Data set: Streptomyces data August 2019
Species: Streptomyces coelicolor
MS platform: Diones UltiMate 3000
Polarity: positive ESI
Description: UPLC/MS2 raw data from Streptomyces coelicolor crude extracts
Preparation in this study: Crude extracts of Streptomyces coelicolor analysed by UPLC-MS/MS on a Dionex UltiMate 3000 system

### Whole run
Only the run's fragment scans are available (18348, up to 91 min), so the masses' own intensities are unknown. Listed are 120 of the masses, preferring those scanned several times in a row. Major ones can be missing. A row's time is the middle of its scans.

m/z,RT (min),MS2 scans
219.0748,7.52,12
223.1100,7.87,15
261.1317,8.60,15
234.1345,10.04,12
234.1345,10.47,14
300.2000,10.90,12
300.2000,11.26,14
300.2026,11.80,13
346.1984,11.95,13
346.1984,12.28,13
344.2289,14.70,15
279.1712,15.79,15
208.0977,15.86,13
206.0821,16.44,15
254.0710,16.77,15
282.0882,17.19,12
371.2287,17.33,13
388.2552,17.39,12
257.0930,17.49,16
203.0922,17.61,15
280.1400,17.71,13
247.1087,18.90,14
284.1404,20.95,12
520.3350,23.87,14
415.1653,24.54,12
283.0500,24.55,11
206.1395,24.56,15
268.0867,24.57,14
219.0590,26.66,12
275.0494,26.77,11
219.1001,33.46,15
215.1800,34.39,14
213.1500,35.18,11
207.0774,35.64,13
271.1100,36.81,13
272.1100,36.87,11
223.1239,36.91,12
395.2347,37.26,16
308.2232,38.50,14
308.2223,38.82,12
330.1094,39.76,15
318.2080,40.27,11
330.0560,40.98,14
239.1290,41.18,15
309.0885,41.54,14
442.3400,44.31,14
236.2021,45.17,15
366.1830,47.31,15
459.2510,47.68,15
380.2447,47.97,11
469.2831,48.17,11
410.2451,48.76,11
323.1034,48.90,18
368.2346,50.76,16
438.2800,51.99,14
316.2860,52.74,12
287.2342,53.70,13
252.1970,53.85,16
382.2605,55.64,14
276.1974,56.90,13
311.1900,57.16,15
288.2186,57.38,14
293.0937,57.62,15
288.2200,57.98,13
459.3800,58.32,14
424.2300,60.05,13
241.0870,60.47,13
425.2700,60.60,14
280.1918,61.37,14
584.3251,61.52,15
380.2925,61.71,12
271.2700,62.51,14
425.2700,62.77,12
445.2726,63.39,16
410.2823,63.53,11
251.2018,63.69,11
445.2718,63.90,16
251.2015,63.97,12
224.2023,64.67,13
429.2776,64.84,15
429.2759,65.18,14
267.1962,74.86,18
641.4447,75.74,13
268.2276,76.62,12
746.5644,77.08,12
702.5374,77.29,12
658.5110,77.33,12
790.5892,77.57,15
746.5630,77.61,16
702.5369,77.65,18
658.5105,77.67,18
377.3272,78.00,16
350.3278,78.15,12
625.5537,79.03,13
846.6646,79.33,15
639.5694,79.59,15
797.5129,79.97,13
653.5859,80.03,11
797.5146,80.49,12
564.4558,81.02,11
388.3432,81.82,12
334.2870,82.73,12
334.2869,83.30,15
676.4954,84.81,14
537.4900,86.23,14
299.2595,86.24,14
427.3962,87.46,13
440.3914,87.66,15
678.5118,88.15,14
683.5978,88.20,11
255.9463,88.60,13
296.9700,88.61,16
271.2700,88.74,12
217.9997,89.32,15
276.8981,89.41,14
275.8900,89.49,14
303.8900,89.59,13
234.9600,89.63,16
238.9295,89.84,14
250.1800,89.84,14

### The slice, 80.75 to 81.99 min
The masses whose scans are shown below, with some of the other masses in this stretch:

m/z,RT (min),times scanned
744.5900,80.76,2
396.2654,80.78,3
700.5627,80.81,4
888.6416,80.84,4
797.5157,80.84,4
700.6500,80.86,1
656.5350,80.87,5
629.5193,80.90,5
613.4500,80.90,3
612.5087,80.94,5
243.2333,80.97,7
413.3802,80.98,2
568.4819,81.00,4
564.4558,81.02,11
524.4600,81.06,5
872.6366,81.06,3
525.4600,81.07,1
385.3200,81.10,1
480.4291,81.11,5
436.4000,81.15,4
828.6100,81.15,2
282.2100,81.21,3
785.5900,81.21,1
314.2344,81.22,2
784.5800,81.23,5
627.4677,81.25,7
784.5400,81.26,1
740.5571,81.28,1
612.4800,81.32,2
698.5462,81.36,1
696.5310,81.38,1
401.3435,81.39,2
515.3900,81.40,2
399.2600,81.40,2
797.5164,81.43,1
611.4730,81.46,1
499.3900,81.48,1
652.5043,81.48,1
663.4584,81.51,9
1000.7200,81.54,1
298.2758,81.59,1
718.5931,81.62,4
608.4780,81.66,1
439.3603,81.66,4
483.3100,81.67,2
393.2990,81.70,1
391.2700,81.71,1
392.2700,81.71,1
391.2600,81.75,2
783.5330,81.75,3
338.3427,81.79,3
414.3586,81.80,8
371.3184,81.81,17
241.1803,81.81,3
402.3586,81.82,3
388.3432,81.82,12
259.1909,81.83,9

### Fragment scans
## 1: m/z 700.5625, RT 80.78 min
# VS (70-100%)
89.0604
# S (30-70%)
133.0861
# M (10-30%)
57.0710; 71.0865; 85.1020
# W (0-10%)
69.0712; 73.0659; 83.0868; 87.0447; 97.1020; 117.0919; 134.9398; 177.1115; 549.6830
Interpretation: [M+NH4]+ of C36H74O11; a weak lead is CCCCCCCCCCCCCCCCOCCOCCOCCOCCOCCOCCOCCOCCOCCOCCO or something close to it. Likely class: Organooxygen compounds.
Peak assignments:
  m/z 57.0710 C4H9+
  m/z 71.0865 C5H11+
  m/z 85.1020 C6H13+
  m/z 87.0447 C4H7O2+
  m/z 89.0604 C4H9O2+
  m/z 97.1020 C7H13+
  m/z 133.0861 C6H13O3+

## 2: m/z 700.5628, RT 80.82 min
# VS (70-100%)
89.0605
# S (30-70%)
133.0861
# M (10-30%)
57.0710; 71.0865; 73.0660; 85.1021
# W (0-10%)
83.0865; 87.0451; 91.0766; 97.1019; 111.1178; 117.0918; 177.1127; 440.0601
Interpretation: [M+NH4]+ of C36H74O11; a weak lead is CCCCCCCCCCCCCCCCOCCOCCOCCOCCOCCOCCOCCOCCOCCOCCO or something close to it.
Peak assignments:
  m/z 57.0710 C4H9+
  m/z 71.0865 C5H11+
  m/z 73.0660 C4H9O+
  m/z 85.1021 C6H13+
  m/z 87.0451 C4H7O2+
  m/z 89.0605 C4H9O2+
  m/z 97.1019 C7H13+
  m/z 133.0861 C6H13O3+
  m/z 177.1127 C8H17O4+

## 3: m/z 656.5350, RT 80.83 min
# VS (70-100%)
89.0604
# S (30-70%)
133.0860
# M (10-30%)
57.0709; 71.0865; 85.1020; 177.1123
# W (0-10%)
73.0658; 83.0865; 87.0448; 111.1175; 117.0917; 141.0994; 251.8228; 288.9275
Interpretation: Likely CCCCCCCCCCCCCCCCOCCOCCOCCOCCOCCOCCOCCOCCOCCO or a close isomer (C34H70O10, [M+NH4]+). Likely class: Organooxygen compounds.
Peak assignments:
  m/z 57.0709 C4H9+
  m/z 71.0865 C5H11+
  m/z 73.0658 C4H9O+
  m/z 85.1020 C6H13+
  m/z 87.0448 C4H7O2+

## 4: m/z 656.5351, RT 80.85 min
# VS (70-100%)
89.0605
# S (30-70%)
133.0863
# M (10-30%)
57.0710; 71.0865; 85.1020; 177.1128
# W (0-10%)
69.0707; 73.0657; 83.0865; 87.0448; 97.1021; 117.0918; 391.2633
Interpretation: Likely CCCCCCCCCCCCCCCCOCCOCCOCCOCCOCCOCCOCCOCCOCCO or a close isomer (C34H70O10, [M+NH4]+). Likely class: Organooxygen compounds.
Peak assignments:
  m/z 57.0710 C4H9+
  m/z 71.0865 C5H11+
  m/z 73.0657 C4H9O+
  m/z 83.0865 C6H11+
  m/z 85.1020 C6H13+
  m/z 87.0448 C4H7O2+
  m/z 97.1021 C7H13+
  m/z 117.0918 C6H13O2+

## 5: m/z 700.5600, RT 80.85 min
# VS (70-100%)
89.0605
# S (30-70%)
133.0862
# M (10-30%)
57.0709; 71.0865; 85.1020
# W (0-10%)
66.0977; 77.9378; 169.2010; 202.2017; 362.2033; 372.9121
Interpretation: [M+NH4]+ of C36H74O11; a weak lead is CCCCCCCCCCCCCCCCOCCOCCOCCOCCOCCOCCOCCOCCOCCOCCO or something close to it.
Peak assignments:
  m/z 57.0709 C4H9+
  m/z 71.0865 C5H11+
  m/z 85.1020 C6H13+
  m/z 89.0605 C4H9O2+
  m/z 133.0862 C6H13O3+

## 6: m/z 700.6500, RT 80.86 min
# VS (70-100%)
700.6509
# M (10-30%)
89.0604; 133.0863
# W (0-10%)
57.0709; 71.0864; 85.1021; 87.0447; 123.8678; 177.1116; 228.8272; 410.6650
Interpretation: Low-mass fragments fit 89.0604 C4H9O2+, 87.0447 C4H7O2+, 85.1021 C6H13+, 71.0864 C5H11+, 57.0709 C4H9+. Often a marker: 89.0604 (polyethylene glycol unit); isomers are possible.

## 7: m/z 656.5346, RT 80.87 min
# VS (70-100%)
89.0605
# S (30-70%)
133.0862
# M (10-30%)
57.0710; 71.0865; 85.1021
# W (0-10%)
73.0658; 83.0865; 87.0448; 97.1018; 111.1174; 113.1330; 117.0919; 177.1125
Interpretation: [M+NH4]+ of C34H70O10; a weak lead is CCCCCCCCCCCCCCCCOCCOCCOCCOCCOCCOCCOCCOCCOCCO or something close to it. Likely class: Organooxygen compounds.
Peak assignments:
  m/z 57.0710 C4H9+
  m/z 71.0865 C5H11+
  m/z 73.0658 C4H9O+
  m/z 83.0865 C6H11+
  m/z 85.1021 C6H13+
  m/z 87.0448 C4H7O2+
  m/z 97.1018 C7H13+
  m/z 117.0919 C6H13O2+

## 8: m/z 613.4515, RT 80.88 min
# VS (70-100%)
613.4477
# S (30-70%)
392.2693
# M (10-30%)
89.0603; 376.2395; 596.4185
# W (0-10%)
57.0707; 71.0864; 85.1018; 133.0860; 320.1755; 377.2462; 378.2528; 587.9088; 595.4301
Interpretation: Low-mass fragments fit 89.0603 C4H9O2+, 71.0864 C5H11+, 57.0707 C4H9+. Often a marker: 89.0603 (polyethylene glycol unit); isomers are possible.

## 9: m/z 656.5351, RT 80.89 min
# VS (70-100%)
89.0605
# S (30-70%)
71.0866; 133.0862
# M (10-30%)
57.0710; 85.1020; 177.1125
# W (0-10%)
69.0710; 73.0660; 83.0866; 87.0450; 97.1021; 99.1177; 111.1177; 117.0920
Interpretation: Likely CCCCCCCCCCCCCCCCOCCOCCOCCOCCOCCOCCOCCOCCOCCO or a close isomer (C34H70O10, [M+NH4]+). Likely class: Organooxygen compounds.
Peak assignments:
  m/z 57.0710 C4H9+
  m/z 71.0866 C5H11+
  m/z 73.0660 C4H9O+
  m/z 85.1020 C6H13+
  m/z 117.0920 C6H13O2+

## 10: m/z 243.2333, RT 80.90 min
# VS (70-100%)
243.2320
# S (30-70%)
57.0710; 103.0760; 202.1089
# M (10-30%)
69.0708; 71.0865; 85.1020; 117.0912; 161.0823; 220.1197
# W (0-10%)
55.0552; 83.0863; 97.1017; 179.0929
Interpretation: C15H31O2+; most likely C15H30O2 as [M+H]+. No structure assigned.
Peak assignments:
  m/z 55.0552 C4H7+
  m/z 57.0710 C4H9+
  m/z 69.0708 C5H9+
  m/z 71.0865 C5H11+
  m/z 83.0863 C6H11+
  m/z 85.1020 C6H13+
  m/z 97.1017 C7H13+
  m/z 103.0760 C5H11O2+
  m/z 117.0912 C6H13O2+
  m/z 243.2320 C15H31O2+ precursor

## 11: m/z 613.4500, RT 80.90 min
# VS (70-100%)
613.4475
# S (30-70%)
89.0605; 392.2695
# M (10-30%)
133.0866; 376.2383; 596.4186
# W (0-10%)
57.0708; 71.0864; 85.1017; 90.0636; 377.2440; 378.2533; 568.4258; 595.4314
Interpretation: Low-mass fragments fit 133.0866 C6H13O3+, 89.0605 C4H9O2+, 85.1017 C6H13+, 71.0864 C5H11+, 57.0708 C4H9+. Often a marker: 133.0866 (polyethylene glycol unit), 89.0605 (polyethylene glycol unit); isomers are possible.

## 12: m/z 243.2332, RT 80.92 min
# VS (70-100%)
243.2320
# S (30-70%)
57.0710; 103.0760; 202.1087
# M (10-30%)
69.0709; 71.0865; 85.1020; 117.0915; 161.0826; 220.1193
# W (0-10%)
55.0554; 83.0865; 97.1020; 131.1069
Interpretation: C15H31O2+; most likely C15H30O2 as [M+H]+. No structure assigned. Likely class: Fatty Acyls.
Candidates for C15H30O2 [M+H]+, with the chance of each:
  Pentadecanoic acid, CCCCCCCCCCCCCCC(=O)O: 12%
  Methyl tetradecanoate, CCCCCCCCCCCCCC(=O)OC: 4%
  none of these: 84%
Peak assignments:
  m/z 55.0554 C4H7+
  m/z 57.0710 C4H9+
  m/z 69.0709 C5H9+
  m/z 71.0865 C5H11+
  m/z 83.0865 C6H11+
  m/z 85.1020 C6H13+
  m/z 97.1020 C7H13+
  m/z 103.0760 C5H11O2+
  m/z 117.0915 C6H13O2+
  m/z 131.1069 C7H15O2+
  m/z 243.2320 C15H31O2+ precursor

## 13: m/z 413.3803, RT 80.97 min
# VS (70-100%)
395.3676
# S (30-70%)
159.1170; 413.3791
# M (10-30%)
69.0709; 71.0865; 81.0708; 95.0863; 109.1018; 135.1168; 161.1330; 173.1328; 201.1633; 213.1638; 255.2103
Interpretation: Ion formula C29H49O+; adduct and structure open. Likely class: Steroids and steroid derivatives.
Peak assignments:
  m/z 69.0709 C5H9+
  m/z 71.0865 C5H11+
  m/z 81.0708 C6H9+
  m/z 95.0863 C7H11+
  m/z 109.1018 C8H13+
  m/z 135.1168 C10H15+
  m/z 159.1170 C12H15+
  m/z 161.1330 C12H17+
  m/z 173.1328 C13H17+
  m/z 413.3791 C29H49O+ precursor

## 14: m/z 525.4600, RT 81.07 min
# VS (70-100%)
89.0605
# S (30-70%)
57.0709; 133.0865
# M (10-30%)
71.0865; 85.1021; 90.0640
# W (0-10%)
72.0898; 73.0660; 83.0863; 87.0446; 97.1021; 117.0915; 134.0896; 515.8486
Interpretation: Low-mass fragments fit 133.0865 C6H13O3+, 97.1021 C7H13+, 89.0605 C4H9O2+, 85.1021 C6H13+, 71.0865 C5H11+. Often a marker: 133.0865 (polyethylene glycol unit), 89.0605 (polyethylene glycol unit); isomers are possible.

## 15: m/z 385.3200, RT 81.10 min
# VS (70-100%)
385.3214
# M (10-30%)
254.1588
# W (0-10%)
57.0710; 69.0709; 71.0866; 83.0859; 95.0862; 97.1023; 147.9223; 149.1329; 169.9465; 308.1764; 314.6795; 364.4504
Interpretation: Low-mass fragments fit 149.1329 C11H17+, 97.1023 C7H13+, 95.0862 C7H11+, 83.0859 C6H11+, 71.0866 C5H11+, 69.0709 C5H9+.

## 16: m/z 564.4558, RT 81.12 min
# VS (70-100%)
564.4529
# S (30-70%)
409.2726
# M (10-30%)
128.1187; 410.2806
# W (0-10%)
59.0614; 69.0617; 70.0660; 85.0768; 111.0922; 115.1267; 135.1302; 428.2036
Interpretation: Low-mass fragments fit 128.1187 C6H14N3+, 111.0922 C6H11N2+, 85.0768 C4H9N2+.

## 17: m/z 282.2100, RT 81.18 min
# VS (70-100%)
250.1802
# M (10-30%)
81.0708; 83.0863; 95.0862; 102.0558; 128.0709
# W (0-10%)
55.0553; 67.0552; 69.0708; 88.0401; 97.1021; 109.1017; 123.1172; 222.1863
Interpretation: Low-mass fragments fit 81.0708 C6H9+, 69.0708 C5H9+, 67.0552 C5H7+.

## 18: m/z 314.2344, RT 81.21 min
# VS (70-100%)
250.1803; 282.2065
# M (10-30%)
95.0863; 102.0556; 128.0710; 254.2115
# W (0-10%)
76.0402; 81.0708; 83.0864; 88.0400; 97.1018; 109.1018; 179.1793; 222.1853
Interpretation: Best ion formula, uncertain: C17H32NO4+.

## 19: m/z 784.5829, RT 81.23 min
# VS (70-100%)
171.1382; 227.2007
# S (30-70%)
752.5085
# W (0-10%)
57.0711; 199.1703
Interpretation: Ion formula C40H82NO13+; adduct and structure open.

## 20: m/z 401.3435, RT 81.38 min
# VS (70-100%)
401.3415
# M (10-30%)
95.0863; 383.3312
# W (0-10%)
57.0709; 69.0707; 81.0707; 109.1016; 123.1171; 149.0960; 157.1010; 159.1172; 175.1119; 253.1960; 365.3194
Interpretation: Ion formula C27H45O2+; adduct and structure open. Likely class: Steroids and steroid derivatives.
Peak assignments:
  m/z 57.0709 C4H9+
  m/z 69.0707 C5H9+
  m/z 81.0707 C6H9+
  m/z 95.0863 C7H11+
  m/z 109.1016 C8H13+
  m/z 123.1171 C9H15+
  m/z 159.1172 C12H15+
  m/z 175.1119 C12H15O+
  m/z 401.3415 C27H45O2+ precursor

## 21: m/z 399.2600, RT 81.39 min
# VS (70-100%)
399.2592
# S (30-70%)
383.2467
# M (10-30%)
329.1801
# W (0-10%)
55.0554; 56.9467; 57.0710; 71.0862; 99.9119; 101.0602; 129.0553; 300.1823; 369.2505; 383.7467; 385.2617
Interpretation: Precursor loses CH2O to 369.2505. Low-mass fragments fit 129.0553 C6H9O3+, 101.0602 C5H9O2+, 71.0862 C5H11+.

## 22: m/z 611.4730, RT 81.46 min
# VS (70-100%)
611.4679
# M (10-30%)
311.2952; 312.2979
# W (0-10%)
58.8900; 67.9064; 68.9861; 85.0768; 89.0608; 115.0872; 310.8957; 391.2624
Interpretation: Low-mass fragments fit 115.0872 C5H11N2O+, 89.0608 C4H9O2+.

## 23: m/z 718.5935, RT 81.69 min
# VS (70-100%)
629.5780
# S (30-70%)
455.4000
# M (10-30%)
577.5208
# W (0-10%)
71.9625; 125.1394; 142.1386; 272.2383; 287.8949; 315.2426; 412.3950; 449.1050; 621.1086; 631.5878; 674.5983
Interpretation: Ranked ion formulas (unconfirmed): C44H81NO4P+ 0.08.

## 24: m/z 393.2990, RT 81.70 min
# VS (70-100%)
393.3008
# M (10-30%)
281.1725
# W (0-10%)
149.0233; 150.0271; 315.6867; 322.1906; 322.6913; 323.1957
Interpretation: [M+Na]+ of C22H42O4; best candidate, uncertain: Di(2-ethylhexyl) adipate, CCCCC(CC)COC(=O)CCCCC(=O)OCC(CC)CCCC.

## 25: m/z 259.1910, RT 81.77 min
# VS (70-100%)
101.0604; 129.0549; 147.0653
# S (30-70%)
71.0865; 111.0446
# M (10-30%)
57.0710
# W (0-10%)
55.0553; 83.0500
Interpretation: Likely Mono(2-ethylhexyl) adipate, CCCCC(CC)COC(=O)CCCCC(=O)O or a close isomer (C14H26O4, [M+H]+). Likely class: Fatty Acyls.
Candidates for C14H26O4 [M+H]+, with the chance of each:
  Mono(2-ethylhexyl) adipate, CCCCC(CC)COC(=O)CCCCC(=O)O: 40%
  Diisobutyl adipate, CC(C)COC(=O)CCCCC(=O)OCC(C)C: 4%
  none of these: 56%
Peak assignments:
  m/z 55.0553 C4H7+
  m/z 57.0710 C4H9+
  m/z 71.0865 C5H11+
  m/z 83.0500 C5H7O+
  m/z 101.0604 C5H9O2+
  m/z 111.0446 C6H7O2+
  m/z 129.0549 C6H9O3+
  m/z 147.0653 C6H11O4+

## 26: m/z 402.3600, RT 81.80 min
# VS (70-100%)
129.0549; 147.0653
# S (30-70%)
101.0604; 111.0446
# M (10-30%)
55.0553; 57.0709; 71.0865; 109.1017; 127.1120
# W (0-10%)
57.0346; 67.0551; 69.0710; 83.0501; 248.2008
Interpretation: C23H48NO4+; most likely C23H44O4 as [M+NH4]+. No structure assigned.
Peak assignments:
  m/z 55.0553 C4H7+
  m/z 57.0346 C3H5O+
  m/z 57.0709 C4H9+
  m/z 69.0710 C5H9+
  m/z 71.0865 C5H11+
  m/z 83.0501 C5H7O+
  m/z 101.0604 C5H9O2+
  m/z 109.1017 C8H13+
  m/z 111.0446 C6H7O2+
  m/z 127.1120 C8H15O+
  m/z 129.0549 C6H9O3+
  m/z 147.0653 C6H11O4+

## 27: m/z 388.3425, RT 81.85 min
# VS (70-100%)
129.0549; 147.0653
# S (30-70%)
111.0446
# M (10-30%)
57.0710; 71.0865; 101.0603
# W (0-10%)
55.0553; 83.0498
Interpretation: Di(2-ethylhexyl) adipate, CCCCC(CC)COC(=O)CCCCC(=O)OCC(CC)CCCC; C22H42O4, [M+NH4]+. No standard was run. Likely class: Fatty Acyls.
Candidates for C22H42O4 [M+NH4]+, with the chance of each:
  Di(2-ethylhexyl) adipate, CCCCC(CC)COC(=O)CCCCC(=O)OCC(CC)CCCC: 93%
  none of these: 7%
Peak assignments:
  m/z 57.0710 C4H9+ (*CCCC)
  m/z 71.0865 C5H11+
  m/z 101.0603 C5H9O2+
  m/z 111.0446 C6H7O2+
  m/z 129.0549 C6H9O3+
  m/z 147.0653 C6H11O4+

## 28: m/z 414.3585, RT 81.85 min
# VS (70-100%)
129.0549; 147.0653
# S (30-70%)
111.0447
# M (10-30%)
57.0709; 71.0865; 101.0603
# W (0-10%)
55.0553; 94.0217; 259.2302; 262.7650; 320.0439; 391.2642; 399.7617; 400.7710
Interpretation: C24H48NO4+; most likely C24H44O4 as [M+NH4]+. No structure assigned.
Candidates for C24H44O4 [M+NH4]+, with the chance of each:
  6-[(Z)-octadec-9-enoxy]-6-oxohexanoic acid, CCCCCCCCC=CCCCCCCCCOC(=O)CCCCC(=O)O: 5%
  6-O-cyclobutyl 1-O-tetradecyl hexanedioate, CCCCCCCCCCCCCCOC(=O)CCCCC(=O)OC1CCC1: 5%
  none of these: 90%
Peak assignments:
  m/z 57.0709 C4H9+
  m/z 71.0865 C5H11+
  m/z 101.0603 C5H9O2+
  m/z 111.0447 C6H7O2+
  m/z 129.0549 C6H9O3+
  m/z 147.0653 C6H11O4+

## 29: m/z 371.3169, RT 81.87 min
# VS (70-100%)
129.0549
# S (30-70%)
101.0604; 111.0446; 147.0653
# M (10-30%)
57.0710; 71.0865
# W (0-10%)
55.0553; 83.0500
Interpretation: Di(2-ethylhexyl) adipate, C22H42O4, [M+H]+, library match (level 2). SMILES CCCCC(CC)COC(=O)CCCCC(=O)OCC(CC)CCCC. Belongs to Lipids and lipid-like molecules > Fatty Acyls.
Peak assignments:
  m/z 55.0553 C4H7+
  m/z 57.0710 C4H9+ (*CCCC)
  m/z 71.0865 C5H11+
  m/z 83.0500 C5H7O+
  m/z 101.0604 C5H9O2+
  m/z 111.0446 C6H7O2+
  m/z 129.0549 C6H9O3+
  m/z 147.0653 C6H11O4+

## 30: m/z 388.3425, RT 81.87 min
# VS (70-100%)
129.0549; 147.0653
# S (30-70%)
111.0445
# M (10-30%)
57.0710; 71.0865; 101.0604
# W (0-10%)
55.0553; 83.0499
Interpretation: Di(2-ethylhexyl) adipate, CCCCC(CC)COC(=O)CCCCC(=O)OCC(CC)CCCC; C22H42O4, [M+NH4]+. No standard was run. Likely class: Fatty Acyls.
Candidates for C22H42O4 [M+NH4]+, with the chance of each:
  Di(2-ethylhexyl) adipate, CCCCC(CC)COC(=O)CCCCC(=O)OCC(CC)CCCC: 93%
  none of these: 7%
Peak assignments:
  m/z 57.0710 C4H9+ (*CCCC)
  m/z 71.0865 C5H11+
  m/z 101.0604 C5H9O2+
  m/z 111.0445 C6H7O2+
  m/z 129.0549 C6H9O3+
  m/z 147.0653 C6H11O4+

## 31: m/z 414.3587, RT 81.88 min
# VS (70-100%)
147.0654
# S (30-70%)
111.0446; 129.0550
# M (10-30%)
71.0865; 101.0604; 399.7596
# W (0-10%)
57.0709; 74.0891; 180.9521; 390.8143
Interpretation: Ion formula C24H48NO4+; adduct and structure open.
Peak assignments:
  m/z 57.0709 C4H9+
  m/z 71.0865 C5H11+
  m/z 101.0604 C5H9O2+
  m/z 111.0446 C6H7O2+
  m/z 129.0550 C6H9O3+
  m/z 147.0654 C6H11O4+

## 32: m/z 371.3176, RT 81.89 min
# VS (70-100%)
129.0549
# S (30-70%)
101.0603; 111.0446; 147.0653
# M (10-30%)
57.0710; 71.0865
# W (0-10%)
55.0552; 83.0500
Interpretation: C22H42O4, seen as [M+H]+. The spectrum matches Di(2-ethylhexyl) adipate, CCCCC(CC)COC(=O)CCCCC(=O)OCC(CC)CCCC (MSI level 2).
Peak assignments:
  m/z 55.0552 C4H7+
  m/z 57.0710 C4H9+ (*CCCC)
  m/z 71.0865 C5H11+
  m/z 83.0500 C5H7O+
  m/z 101.0603 C5H9O2+
  m/z 111.0446 C6H7O2+
  m/z 129.0549 C6H9O3+
  m/z 147.0653 C6H11O4+

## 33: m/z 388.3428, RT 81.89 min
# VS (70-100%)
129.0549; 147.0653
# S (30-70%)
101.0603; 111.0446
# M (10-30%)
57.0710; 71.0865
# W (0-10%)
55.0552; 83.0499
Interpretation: Di(2-ethylhexyl) adipate, CCCCC(CC)COC(=O)CCCCC(=O)OCC(CC)CCCC; C22H42O4, [M+NH4]+. No standard was run. Likely class: Fatty Acyls.
Candidates for C22H42O4 [M+NH4]+, with the chance of each:
  Di(2-ethylhexyl) adipate, CCCCC(CC)COC(=O)CCCCC(=O)OCC(CC)CCCC: 93%
  none of these: 7%
Peak assignments:
  m/z 55.0552 C4H7+
  m/z 57.0710 C4H9+ (*CCCC)
  m/z 71.0865 C5H11+
  m/z 101.0603 C5H9O2+
  m/z 111.0446 C6H7O2+
  m/z 129.0549 C6H9O3+
  m/z 147.0653 C6H11O4+

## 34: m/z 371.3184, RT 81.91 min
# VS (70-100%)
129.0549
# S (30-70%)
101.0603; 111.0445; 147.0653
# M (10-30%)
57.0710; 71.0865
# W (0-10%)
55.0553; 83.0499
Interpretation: Putatively Di(2-ethylhexyl) adipate (C22H42O4, [M+H]+): CCCCC(CC)COC(=O)CCCCC(=O)OCC(CC)CCCC.
Peak assignments:
  m/z 55.0553 C4H7+
  m/z 57.0710 C4H9+ (*CCCC)
  m/z 71.0865 C5H11+
  m/z 83.0499 C5H7O+
  m/z 101.0603 C5H9O2+
  m/z 111.0445 C6H7O2+
  m/z 129.0549 C6H9O3+
  m/z 147.0653 C6H11O4+

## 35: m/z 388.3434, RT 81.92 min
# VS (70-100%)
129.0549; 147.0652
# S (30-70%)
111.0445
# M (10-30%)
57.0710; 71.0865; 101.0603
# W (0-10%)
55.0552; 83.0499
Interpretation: Di(2-ethylhexyl) adipate, CCCCC(CC)COC(=O)CCCCC(=O)OCC(CC)CCCC; C22H42O4, [M+NH4]+. No standard was run. Likely class: Fatty Acyls.
Candidates for C22H42O4 [M+NH4]+, with the chance of each:
  Di(2-ethylhexyl) adipate, CCCCC(CC)COC(=O)CCCCC(=O)OCC(CC)CCCC: 93%
  none of these: 7%
Peak assignments:
  m/z 57.0710 C4H9+ (*CCCC)
  m/z 71.0865 C5H11+
  m/z 101.0603 C5H9O2+
  m/z 111.0445 C6H7O2+
  m/z 129.0549 C6H9O3+
  m/z 147.0652 C6H11O4+

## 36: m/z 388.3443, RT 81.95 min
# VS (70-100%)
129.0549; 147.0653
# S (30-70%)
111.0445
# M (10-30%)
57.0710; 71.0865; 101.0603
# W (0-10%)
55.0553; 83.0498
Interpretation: Di(2-ethylhexyl) adipate, CCCCC(CC)COC(=O)CCCCC(=O)OCC(CC)CCCC; C22H42O4, [M+NH4]+. No standard was run. Likely class: Fatty Acyls.
Candidates for C22H42O4 [M+NH4]+, with the chance of each:
  Di(2-ethylhexyl) adipate, CCCCC(CC)COC(=O)CCCCC(=O)OCC(CC)CCCC: 93%
  none of these: 7%
Peak assignments:
  m/z 57.0710 C4H9+ (*CCCC)
  m/z 71.0865 C5H11+
  m/z 101.0603 C5H9O2+
  m/z 111.0445 C6H7O2+
  m/z 129.0549 C6H9O3+
  m/z 147.0653 C6H11O4+

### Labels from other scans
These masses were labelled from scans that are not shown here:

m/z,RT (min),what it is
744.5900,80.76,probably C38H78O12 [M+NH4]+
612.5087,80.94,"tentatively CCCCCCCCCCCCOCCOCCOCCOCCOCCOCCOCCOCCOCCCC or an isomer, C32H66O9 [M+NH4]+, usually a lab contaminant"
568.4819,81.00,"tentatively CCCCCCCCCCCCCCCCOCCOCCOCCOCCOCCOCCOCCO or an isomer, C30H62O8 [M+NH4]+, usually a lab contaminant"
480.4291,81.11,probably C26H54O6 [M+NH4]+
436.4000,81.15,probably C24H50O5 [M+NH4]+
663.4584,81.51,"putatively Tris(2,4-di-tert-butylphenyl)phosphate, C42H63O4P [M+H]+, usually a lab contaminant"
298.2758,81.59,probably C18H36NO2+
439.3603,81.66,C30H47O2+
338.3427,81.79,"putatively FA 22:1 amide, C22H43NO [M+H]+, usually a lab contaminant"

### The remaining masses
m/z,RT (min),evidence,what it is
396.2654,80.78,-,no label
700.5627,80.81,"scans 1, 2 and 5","tentatively CCCCCCCCCCCCCCCCOCCOCCOCCOCCOCCOCCOCCOCCOCCOCCO or an isomer, C36H74O11 [M+NH4]+, usually a lab contaminant"
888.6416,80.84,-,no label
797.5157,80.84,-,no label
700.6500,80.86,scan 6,no label
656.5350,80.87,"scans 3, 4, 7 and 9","likely CCCCCCCCCCCCCCCCOCCOCCOCCOCCOCCOCCOCCOCCOCCO or an isomer, C34H70O10 [M+NH4]+, usually a lab contaminant"
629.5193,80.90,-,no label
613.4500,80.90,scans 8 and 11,no label
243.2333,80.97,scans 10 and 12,probably C15H30O2 [M+H]+
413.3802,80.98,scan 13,C29H49O+
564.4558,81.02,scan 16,no label
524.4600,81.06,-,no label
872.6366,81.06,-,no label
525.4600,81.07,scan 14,no label
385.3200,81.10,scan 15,no label
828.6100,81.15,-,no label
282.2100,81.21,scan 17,no label
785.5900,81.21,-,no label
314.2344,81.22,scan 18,tentatively C17H32NO4+
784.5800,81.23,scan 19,probably C40H82NO13+
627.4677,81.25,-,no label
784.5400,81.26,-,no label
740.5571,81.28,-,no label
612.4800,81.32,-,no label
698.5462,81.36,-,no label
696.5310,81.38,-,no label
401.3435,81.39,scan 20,C27H45O2+
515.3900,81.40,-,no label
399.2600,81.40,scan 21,no label
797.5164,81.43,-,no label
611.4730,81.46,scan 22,no label
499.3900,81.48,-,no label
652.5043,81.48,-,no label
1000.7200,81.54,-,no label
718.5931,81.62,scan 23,no label
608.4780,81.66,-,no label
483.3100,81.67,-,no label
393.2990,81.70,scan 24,"tentatively Di(2-ethylhexyl) adipate, C22H42O4 [M+Na]+, usually a lab contaminant"
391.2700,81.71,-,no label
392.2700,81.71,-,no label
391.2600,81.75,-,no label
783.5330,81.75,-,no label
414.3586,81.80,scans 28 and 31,probably C24H44O4 [M+NH4]+
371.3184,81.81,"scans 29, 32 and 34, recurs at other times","putatively Di(2-ethylhexyl) adipate, C22H42O4 [M+H]+, usually a lab contaminant (perhaps background, or a peak's tail)"
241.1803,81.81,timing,"probably [M+H-H2O]+ of the molecule that gives 259.1909 (likely Mono(2-ethylhexyl) adipate or an isomer), usually a lab contaminant"
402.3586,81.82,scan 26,probably C23H44O4 [M+NH4]+
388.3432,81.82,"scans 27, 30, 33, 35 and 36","Di(2-ethylhexyl) adipate, C22H42O4 [M+NH4]+, usually a lab contaminant"
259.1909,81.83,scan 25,"likely Mono(2-ethylhexyl) adipate or an isomer, C14H26O4 [M+H]+, usually a lab contaminant"

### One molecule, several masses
- At 81.83 min, 2 masses probably come from one molecule, likely Mono(2-ethylhexyl) adipate or an isomer (C14H26O4), usually a lab contaminant: 259.1909 [M+H]+ and 241.1803 [M+H-H2O]+.